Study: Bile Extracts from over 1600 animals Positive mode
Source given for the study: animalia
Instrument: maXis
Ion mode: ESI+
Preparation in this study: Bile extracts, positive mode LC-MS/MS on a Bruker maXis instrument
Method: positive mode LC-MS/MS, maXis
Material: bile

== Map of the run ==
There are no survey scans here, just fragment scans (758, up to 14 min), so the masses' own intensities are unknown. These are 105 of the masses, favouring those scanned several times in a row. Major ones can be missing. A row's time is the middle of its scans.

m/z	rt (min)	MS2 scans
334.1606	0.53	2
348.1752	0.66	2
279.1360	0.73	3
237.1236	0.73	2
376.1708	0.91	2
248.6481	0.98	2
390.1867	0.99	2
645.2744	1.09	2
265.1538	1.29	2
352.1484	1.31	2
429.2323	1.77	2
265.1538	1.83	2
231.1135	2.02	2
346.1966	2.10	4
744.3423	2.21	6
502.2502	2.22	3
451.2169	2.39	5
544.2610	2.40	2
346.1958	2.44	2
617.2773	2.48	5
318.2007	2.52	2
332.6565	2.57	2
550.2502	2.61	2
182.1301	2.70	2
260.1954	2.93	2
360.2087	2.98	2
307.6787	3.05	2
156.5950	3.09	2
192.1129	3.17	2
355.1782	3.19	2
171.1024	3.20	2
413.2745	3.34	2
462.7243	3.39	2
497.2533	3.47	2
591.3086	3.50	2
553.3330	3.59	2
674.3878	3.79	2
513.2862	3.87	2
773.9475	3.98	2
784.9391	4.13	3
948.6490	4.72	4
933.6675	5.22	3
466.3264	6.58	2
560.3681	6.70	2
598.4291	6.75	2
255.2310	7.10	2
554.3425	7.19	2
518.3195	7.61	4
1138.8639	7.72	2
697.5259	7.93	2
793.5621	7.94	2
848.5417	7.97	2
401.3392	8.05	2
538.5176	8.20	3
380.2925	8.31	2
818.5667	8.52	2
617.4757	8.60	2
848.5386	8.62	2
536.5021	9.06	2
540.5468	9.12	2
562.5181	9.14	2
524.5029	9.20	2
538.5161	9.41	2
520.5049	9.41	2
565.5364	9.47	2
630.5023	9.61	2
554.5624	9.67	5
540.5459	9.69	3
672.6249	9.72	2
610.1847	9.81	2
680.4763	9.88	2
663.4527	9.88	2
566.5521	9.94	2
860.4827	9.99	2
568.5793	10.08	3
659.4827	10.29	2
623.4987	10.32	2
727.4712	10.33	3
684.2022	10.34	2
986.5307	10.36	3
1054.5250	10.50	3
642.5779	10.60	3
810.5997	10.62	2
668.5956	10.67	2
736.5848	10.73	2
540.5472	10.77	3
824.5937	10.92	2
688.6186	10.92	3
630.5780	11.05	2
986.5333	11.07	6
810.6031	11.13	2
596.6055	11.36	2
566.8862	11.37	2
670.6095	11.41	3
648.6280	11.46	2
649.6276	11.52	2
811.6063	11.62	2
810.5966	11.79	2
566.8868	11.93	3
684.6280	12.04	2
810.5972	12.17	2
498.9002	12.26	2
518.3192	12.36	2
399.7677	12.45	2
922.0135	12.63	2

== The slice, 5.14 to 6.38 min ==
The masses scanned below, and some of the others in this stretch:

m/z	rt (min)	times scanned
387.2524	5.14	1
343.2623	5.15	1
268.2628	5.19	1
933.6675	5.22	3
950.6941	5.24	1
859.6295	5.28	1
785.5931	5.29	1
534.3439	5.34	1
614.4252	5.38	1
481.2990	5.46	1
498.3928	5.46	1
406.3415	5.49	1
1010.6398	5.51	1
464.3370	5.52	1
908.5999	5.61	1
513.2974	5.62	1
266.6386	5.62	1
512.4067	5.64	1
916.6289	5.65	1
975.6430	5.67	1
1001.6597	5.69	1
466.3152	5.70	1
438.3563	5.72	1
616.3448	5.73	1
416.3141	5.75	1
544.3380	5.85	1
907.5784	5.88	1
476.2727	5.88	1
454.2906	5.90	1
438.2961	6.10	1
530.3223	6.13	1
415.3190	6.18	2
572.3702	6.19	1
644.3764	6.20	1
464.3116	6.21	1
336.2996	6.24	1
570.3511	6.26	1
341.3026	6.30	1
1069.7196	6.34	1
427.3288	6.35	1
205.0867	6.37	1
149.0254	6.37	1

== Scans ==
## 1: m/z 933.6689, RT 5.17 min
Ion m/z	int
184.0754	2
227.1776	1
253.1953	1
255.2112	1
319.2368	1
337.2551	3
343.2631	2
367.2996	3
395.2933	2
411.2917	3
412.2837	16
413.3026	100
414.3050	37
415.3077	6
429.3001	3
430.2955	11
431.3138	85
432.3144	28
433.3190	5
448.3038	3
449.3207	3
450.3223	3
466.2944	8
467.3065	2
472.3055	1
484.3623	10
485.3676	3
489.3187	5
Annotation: Ion formula C54H93O12+; adduct and structure open. Confidence 0.99. Likely class: Steroids and steroid derivatives.
Peaks: m/z 431.3138 C27H43O4+; m/z 413.3026 C27H41O3+

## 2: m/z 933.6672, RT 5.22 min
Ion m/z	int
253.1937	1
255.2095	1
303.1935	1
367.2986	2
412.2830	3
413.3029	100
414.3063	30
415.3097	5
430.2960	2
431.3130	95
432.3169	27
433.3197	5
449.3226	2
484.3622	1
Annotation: Ion formula C54H93O12+; adduct and structure open. Confidence 0.99. Likely class: Steroids and steroid derivatives.
Peaks: m/z 431.3130 C27H43O4+; m/z 413.3029 C27H41O3+

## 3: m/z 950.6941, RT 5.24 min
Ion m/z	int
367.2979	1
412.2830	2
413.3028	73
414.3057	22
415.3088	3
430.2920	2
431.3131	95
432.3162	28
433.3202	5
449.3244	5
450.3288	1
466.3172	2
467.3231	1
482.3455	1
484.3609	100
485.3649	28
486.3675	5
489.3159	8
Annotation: Best ion formula, uncertain: C54H96NO12+. Another ion of the same compound would help confirm this. Confidence 0.65.
Peaks: m/z 489.3159 C36H41O+; m/z 431.3131 C27H43O4+; m/z 413.3028 C27H41O3+

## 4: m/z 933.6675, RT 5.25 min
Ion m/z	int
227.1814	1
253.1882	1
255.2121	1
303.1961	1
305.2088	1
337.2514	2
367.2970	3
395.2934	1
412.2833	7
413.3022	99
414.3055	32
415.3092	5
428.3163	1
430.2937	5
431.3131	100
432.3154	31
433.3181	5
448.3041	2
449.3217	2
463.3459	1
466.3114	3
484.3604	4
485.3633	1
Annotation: Ion formula C54H93O12+; adduct and structure open. Confidence 0.99. Likely class: Steroids and steroid derivatives.
Peaks: m/z 431.3131 C27H43O4+; m/z 413.3022 C27H41O3+

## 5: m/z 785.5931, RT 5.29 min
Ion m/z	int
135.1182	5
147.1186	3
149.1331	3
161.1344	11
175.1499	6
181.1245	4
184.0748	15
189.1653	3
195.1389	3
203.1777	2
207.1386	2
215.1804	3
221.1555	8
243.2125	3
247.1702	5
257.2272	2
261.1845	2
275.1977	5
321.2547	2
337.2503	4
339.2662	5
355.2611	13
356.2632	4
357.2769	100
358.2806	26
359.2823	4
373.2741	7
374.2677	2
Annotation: Ion formula C48H81O8+; adduct and structure open. Confidence 1.00. Likely class: Steroids and steroid derivatives.
Peaks: m/z 373.2741 C24H37O3+; m/z 357.2769 C24H37O2+; m/z 355.2611 C24H35O2+; m/z 339.2662 C24H35O+; m/z 247.1702 C16H23O2+; m/z 221.1555 C14H21O2+; m/z 175.1499 C13H19+; m/z 161.1344 C12H17+; m/z 135.1182 C10H15+

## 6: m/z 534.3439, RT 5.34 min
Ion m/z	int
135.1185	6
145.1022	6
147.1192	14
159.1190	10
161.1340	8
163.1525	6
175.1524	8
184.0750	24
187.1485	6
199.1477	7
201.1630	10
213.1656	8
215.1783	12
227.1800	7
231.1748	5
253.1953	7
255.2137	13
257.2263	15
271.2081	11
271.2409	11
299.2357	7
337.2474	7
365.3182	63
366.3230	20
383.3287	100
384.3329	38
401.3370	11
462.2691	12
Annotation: Ion formula C27H52NO7S+; adduct and structure open. This scan alone may not settle the call.

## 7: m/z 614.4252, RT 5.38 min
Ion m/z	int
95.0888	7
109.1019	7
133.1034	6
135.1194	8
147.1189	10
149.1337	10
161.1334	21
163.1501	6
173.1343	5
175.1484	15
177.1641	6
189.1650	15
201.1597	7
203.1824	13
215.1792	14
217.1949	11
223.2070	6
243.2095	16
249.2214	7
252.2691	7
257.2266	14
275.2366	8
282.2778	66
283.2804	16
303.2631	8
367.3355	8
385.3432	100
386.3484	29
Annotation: Best ion formula, uncertain: C33H60NO9+. This scan alone may not settle the call. Confidence 0.73.
Peaks: m/z 385.3432 C27H45O+; m/z 282.2778 C18H36NO+; m/z 275.2366 C19H31O+; m/z 257.2266 C19H29+; m/z 252.2691 C17H34N+; m/z 249.2214 C17H29O+; m/z 243.2095 C18H27+; m/z 223.2070 C15H27O+; m/z 217.1949 C16H25+; m/z 215.1792 C16H23+; m/z 189.1650 C14H21+; m/z 177.1641 C13H21+; m/z 175.1484 C13H19+; m/z 173.1343 C13H17+; m/z 163.1501 C12H19+; m/z 161.1334 C12H17+; m/z 149.1337 C11H17+; m/z 147.1189 C11H15+; m/z 109.1019 C8H13+

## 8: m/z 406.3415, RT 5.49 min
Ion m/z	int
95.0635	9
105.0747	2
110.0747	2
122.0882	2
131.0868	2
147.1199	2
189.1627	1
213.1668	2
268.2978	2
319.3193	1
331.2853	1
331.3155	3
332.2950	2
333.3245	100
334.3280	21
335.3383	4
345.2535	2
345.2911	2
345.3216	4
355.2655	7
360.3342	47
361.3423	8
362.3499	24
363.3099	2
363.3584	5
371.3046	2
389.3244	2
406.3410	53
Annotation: Ion C24H44N3O2+, likely [M+H]+ of C24H43N3O2; structure open. Confidence 0.97. Likely class: Carboxylic acids and derivatives.
Peaks: m/z 406.3410 precursor; m/z 362.3499 C23H44N3+ loss of CO2; m/z 360.3342 C23H42N3+ loss of CH2O2; m/z 333.3245 C22H41N2+ loss of C2H3NO2

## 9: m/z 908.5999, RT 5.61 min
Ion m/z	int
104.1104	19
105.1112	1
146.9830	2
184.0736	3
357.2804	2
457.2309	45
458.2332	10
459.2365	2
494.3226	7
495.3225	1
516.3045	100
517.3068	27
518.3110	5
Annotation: Best ion formula, uncertain: C50H87NO11P+. This scan alone may not settle the call. Confidence 0.72.
Peaks: m/z 516.3045 C26H47NO7P+

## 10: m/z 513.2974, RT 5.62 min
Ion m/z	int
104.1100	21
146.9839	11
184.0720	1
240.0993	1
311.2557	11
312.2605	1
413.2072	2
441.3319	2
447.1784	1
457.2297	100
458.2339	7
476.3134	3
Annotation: Best ion formula, uncertain: C25H46NaO9+. This scan alone may not settle the call. Much of the strong signal is not assigned to this ion.

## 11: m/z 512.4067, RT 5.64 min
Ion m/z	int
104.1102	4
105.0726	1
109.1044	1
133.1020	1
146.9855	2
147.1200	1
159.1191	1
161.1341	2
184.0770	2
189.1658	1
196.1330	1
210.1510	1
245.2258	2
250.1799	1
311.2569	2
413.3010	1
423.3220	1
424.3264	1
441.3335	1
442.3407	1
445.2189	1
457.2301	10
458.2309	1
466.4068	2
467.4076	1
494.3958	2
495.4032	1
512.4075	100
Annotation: Neutral losses: H2O to 494.3958, CH2O2 to 466.4068.

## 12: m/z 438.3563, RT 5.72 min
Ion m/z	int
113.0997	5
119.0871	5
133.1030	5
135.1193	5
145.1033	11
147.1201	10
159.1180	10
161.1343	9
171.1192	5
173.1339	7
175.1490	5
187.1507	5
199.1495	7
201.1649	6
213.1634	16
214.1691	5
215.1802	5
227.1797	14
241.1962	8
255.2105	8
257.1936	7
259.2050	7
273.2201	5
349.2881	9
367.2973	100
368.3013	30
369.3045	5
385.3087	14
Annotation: Ion C26H48NO4+, likely [M+NH4]+ of C26H44O4; structure open. Confidence 0.77. Likely class: Steroids and steroid derivatives.
Peaks: m/z 385.3087 C26H41O2+ loss of 2 H2O + NH3; m/z 367.2973 C26H39O+; m/z 349.2881 C26H37+; m/z 227.1797 C17H23+; m/z 215.1802 C16H23+; m/z 213.1634 C16H21+; m/z 201.1649 C15H21+; m/z 199.1495 C15H19+; m/z 187.1507 C14H19+; m/z 175.1490 C13H19+; m/z 173.1339 C13H17+; m/z 171.1192 C13H15+; m/z 161.1343 C12H17+; m/z 159.1180 C12H15+; m/z 145.1033 C11H13+; m/z 133.1030 C10H13+; m/z 119.0871 C9H11+
Chance of each structure for C26H44O4 [M+NH4]+: CCC(=O)CCC(C)C1CCC2C3C(O)CC4CC(O)CCC4(C)C3CC(O)C12C 0.18; CC(=O)CCC(C)C1CCC2C3C(O)CC4(C)CC(O)CCC4(C)C3CC(O)C12C 0.04; other 0.78

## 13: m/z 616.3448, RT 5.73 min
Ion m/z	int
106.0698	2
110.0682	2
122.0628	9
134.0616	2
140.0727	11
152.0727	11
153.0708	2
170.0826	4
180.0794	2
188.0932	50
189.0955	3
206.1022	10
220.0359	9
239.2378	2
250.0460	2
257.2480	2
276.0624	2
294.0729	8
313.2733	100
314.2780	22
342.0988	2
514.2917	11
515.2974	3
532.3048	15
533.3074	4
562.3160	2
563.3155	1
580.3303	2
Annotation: Ion C27H55NO12P+, likely [M+H]+ of C27H54NO12P; structure open. Confidence 0.91. Likely class: Glycerophospholipids.
Peaks: m/z 532.3048 C26H47NO8P+; m/z 313.2733 C19H37O3+; m/z 294.0729 C10H17NO7P+; m/z 220.0359 C7H11NO5P+; m/z 206.1022 C8H16NO5+; m/z 188.0932 C8H14NO4+; m/z 170.0826 C8H12NO3+; m/z 152.0727 C8H10NO2+; m/z 140.0727 C7H10NO2+
Chance of each structure for C27H54NO12P [M+H]+: CCCCCCCCCCCCCCCC(=O)OCC(O)COP(=O)(O)OCCNCC1(O)OCC(O)C(O)C1O 0.41; CCCCCCCCCCCCCCCC(=O)OC(CO)COP(=O)(O)OCCNCC1(O)OCC(O)C(O)C1O 0.13; other 0.46

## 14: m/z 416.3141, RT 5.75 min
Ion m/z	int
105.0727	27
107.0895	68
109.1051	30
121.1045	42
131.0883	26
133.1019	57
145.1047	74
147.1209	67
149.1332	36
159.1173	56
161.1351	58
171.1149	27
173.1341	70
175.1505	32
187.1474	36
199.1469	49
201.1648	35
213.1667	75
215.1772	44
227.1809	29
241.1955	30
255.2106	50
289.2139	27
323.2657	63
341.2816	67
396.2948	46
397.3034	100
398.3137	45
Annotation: Ion formula C26H42NO3+; adduct and structure open. Much of the strong signal is not assigned to this ion.

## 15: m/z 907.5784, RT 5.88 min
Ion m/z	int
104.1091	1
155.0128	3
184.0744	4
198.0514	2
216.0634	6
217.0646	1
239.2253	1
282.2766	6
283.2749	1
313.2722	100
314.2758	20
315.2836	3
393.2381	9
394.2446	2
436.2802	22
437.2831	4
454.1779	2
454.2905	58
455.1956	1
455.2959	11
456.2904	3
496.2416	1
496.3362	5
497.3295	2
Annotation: Ion formula C42H89N2O14P2+; adduct and structure open. Confidence 1.00. Likely class: Glycerophospholipids.
Peaks: m/z 313.2722 C19H37O3+; m/z 282.2766 C18H36NO+

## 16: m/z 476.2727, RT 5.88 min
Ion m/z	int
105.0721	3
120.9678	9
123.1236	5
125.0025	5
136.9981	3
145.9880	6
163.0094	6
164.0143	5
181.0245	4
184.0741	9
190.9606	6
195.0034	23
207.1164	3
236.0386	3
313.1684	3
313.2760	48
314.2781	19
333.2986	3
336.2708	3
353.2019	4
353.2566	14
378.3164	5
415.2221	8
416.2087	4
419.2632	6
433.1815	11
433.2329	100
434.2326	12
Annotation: C21H44NO7P, [M+Na]+: LPE 16:0 or an isomer (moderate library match). Class: lysophosphatidylethanolamine.
Peaks: m/z 433.2329 C19H39NaO7P+ loss of C2H5N; m/z 415.2221 C19H37NaO6P+ loss of C2H7NO; m/z 313.2760 C19H37O3+ loss of C2H7NNaO4P; m/z 120.9678 C2H2O4P+

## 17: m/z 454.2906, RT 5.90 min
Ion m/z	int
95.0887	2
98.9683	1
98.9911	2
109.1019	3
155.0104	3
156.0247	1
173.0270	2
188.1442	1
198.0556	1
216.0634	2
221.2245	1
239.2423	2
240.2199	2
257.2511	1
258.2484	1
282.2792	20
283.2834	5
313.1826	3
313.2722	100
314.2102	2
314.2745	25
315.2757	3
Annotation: Appears at about the same time as scan 16, and the two masses fit one molecule, C21H44NO7P, as [M+Na]+ there and [M+H]+ here. [M+H]+ of LPE 16:0, C21H44NO7P (rule-based lipid annotation). Branching and the place of the chain on the backbone are not determined.
Peaks: m/z 313.2722 C19H37O3+ loss of C2H8NO4P; m/z 282.2792 C18H36NO+ loss of C3H9O6P

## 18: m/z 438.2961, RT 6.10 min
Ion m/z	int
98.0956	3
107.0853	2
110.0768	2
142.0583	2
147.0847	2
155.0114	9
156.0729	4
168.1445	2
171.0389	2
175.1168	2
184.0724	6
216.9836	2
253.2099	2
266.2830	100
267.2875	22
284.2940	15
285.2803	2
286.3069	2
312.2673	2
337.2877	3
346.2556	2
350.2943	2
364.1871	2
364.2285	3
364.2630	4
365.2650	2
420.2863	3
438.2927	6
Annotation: C21H44NO6P, [M+H]+: LPE O-16:1 or an isomer (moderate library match). (ether lysophosphatidylethanolamine).
Peaks: m/z 420.2863 C21H43NO5P+ loss of H2O; m/z 364.2630 C18H39NO4P+ loss of C3H6O2; m/z 284.2940 C18H38NO+ loss of C3H7O5P; m/z 266.2830 C18H36N+ loss of C3H9O6P; m/z 98.0956 C6H12N+

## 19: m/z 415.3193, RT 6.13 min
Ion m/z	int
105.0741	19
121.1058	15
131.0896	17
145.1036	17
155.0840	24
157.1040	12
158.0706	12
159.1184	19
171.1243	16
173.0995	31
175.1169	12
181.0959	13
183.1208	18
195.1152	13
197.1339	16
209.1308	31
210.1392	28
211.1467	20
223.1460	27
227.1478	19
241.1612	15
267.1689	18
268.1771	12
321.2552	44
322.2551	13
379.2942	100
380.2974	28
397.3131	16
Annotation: Best ion formula, uncertain: C27H43O3+.

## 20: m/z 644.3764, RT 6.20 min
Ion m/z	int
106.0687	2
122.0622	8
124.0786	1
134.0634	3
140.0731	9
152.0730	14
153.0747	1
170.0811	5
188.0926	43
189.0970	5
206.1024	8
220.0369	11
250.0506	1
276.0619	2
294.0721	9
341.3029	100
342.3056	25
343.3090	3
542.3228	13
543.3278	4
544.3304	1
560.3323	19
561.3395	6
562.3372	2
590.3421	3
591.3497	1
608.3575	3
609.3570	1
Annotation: Ion C29H59NO12P+, likely [M+H]+ of C29H58NO12P; structure open. Confidence 0.95. Likely class: Glycerophospholipids.
Peaks: m/z 561.3395 C25H54O11P+ loss of C4H5NO; m/z 560.3323 C28H51NO8P+; m/z 341.3029 C21H41O3+; m/z 294.0721 C10H17NO7P+; m/z 220.0369 C7H11NO5P+; m/z 206.1024 C8H16NO5+; m/z 188.0926 C8H14NO4+; m/z 170.0811 C8H12NO3+
Chance of each structure for C29H58NO12P [M+H]+: CCCCCCCCCCCCCCCCCC(=O)OCC(O)COP(=O)(O)OCCNCC1(O)OCC(O)C(O)C1O 0.32; CCCCCCCCCCCCCCCCCC(=O)OC(CO)COP(=O)(O)OCCNCC1(O)OCC(O)C(O)C1O 0.17; other 0.51

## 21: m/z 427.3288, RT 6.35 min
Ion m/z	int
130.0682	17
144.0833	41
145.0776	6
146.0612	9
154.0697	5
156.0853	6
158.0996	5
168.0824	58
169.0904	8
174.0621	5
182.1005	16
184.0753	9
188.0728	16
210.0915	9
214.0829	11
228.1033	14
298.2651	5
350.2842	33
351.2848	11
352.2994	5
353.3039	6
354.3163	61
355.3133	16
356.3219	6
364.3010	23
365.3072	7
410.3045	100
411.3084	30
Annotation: Ion C27H43N2O2+, likely [M+H]+ of C27H42N2O2; structure open. Confidence 0.90.
Peaks: m/z 410.3045 C27H40NO2+ loss of NH3; m/z 364.3010 C26H38N+ loss of CH5NO2; m/z 355.3133 C24H39N2+ loss of C3H4O2; m/z 354.3163 C25H40N+ loss of C2H3NO2; m/z 352.2994 C25H38N+ loss of C2H5NO2; m/z 350.2842 C25H36N+ loss of C2H7NO2; m/z 228.1033 C14H14NO2+ loss of C13H29N; m/z 210.0915 C14H12NO+; m/z 188.0728 C11H10NO2+; m/z 184.0753 C12H10NO+; m/z 168.0824 C12H10N+; m/z 146.0612 C9H8NO+; m/z 145.0776 C9H9N2+
Chance of each structure for C27H42N2O2 [M+H]+: CCCCCCCCCCCCCCCC1NC(C(=O)O)Cc2c1[nH]c1ccccc21 (in silico) 0.21; other 0.79

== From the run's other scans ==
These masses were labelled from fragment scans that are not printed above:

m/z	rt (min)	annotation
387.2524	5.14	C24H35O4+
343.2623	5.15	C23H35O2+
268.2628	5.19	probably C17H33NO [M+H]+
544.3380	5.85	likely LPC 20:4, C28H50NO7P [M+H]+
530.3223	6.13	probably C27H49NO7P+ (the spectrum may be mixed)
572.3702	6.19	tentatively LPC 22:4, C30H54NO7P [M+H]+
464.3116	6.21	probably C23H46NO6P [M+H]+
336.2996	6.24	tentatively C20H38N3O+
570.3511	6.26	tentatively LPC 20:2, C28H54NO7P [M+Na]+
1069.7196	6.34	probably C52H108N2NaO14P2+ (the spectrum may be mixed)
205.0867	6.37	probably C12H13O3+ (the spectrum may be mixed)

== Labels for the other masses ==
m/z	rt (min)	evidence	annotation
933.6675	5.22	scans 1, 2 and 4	C54H93O12+
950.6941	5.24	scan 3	tentatively C54H96NO12+
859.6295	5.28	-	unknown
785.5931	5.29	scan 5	C48H81O8+
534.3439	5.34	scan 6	probably C27H52NO7S+
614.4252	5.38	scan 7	tentatively C33H60NO9+
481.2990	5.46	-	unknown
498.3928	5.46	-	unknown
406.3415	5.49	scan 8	probably C24H43N3O2 [M+H]+
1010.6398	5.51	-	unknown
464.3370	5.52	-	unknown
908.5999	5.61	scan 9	tentatively C50H87NO11P+
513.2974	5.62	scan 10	tentatively C25H46NaO9+ (the spectrum may be mixed)
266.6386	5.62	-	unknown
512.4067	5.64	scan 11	unknown
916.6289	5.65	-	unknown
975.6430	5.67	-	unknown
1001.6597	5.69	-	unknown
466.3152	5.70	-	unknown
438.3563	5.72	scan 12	probably C26H44O4 [M+NH4]+
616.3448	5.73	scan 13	probably C27H54NO12P [M+H]+
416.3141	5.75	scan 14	probably C26H42NO3+ (the spectrum may be mixed)
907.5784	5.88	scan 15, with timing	probably [2M+H]+ of the molecule that gives 454.2906 (LPE 16:0)
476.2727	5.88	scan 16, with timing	probably [M+Na]+ of the molecule that gives 454.2906 (LPE 16:0)
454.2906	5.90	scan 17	LPE 16:0, C21H44NO7P [M+H]+
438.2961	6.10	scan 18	tentatively LPE O-16:1 or an isomer, C21H44NO6P [M+H]+
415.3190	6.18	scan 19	tentatively C27H43O3+
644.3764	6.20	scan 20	probably C29H58NO12P [M+H]+
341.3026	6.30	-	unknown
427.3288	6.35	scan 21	probably C27H42N2O2 [M+H]+
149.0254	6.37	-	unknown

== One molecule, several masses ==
- At 5.90 min, 3 masses probably come from one molecule, LPE 16:0 (C21H44NO7P): 454.2906 [M+H]+, 476.2727 [M+Na]+ and 907.5784 [2M+H]+.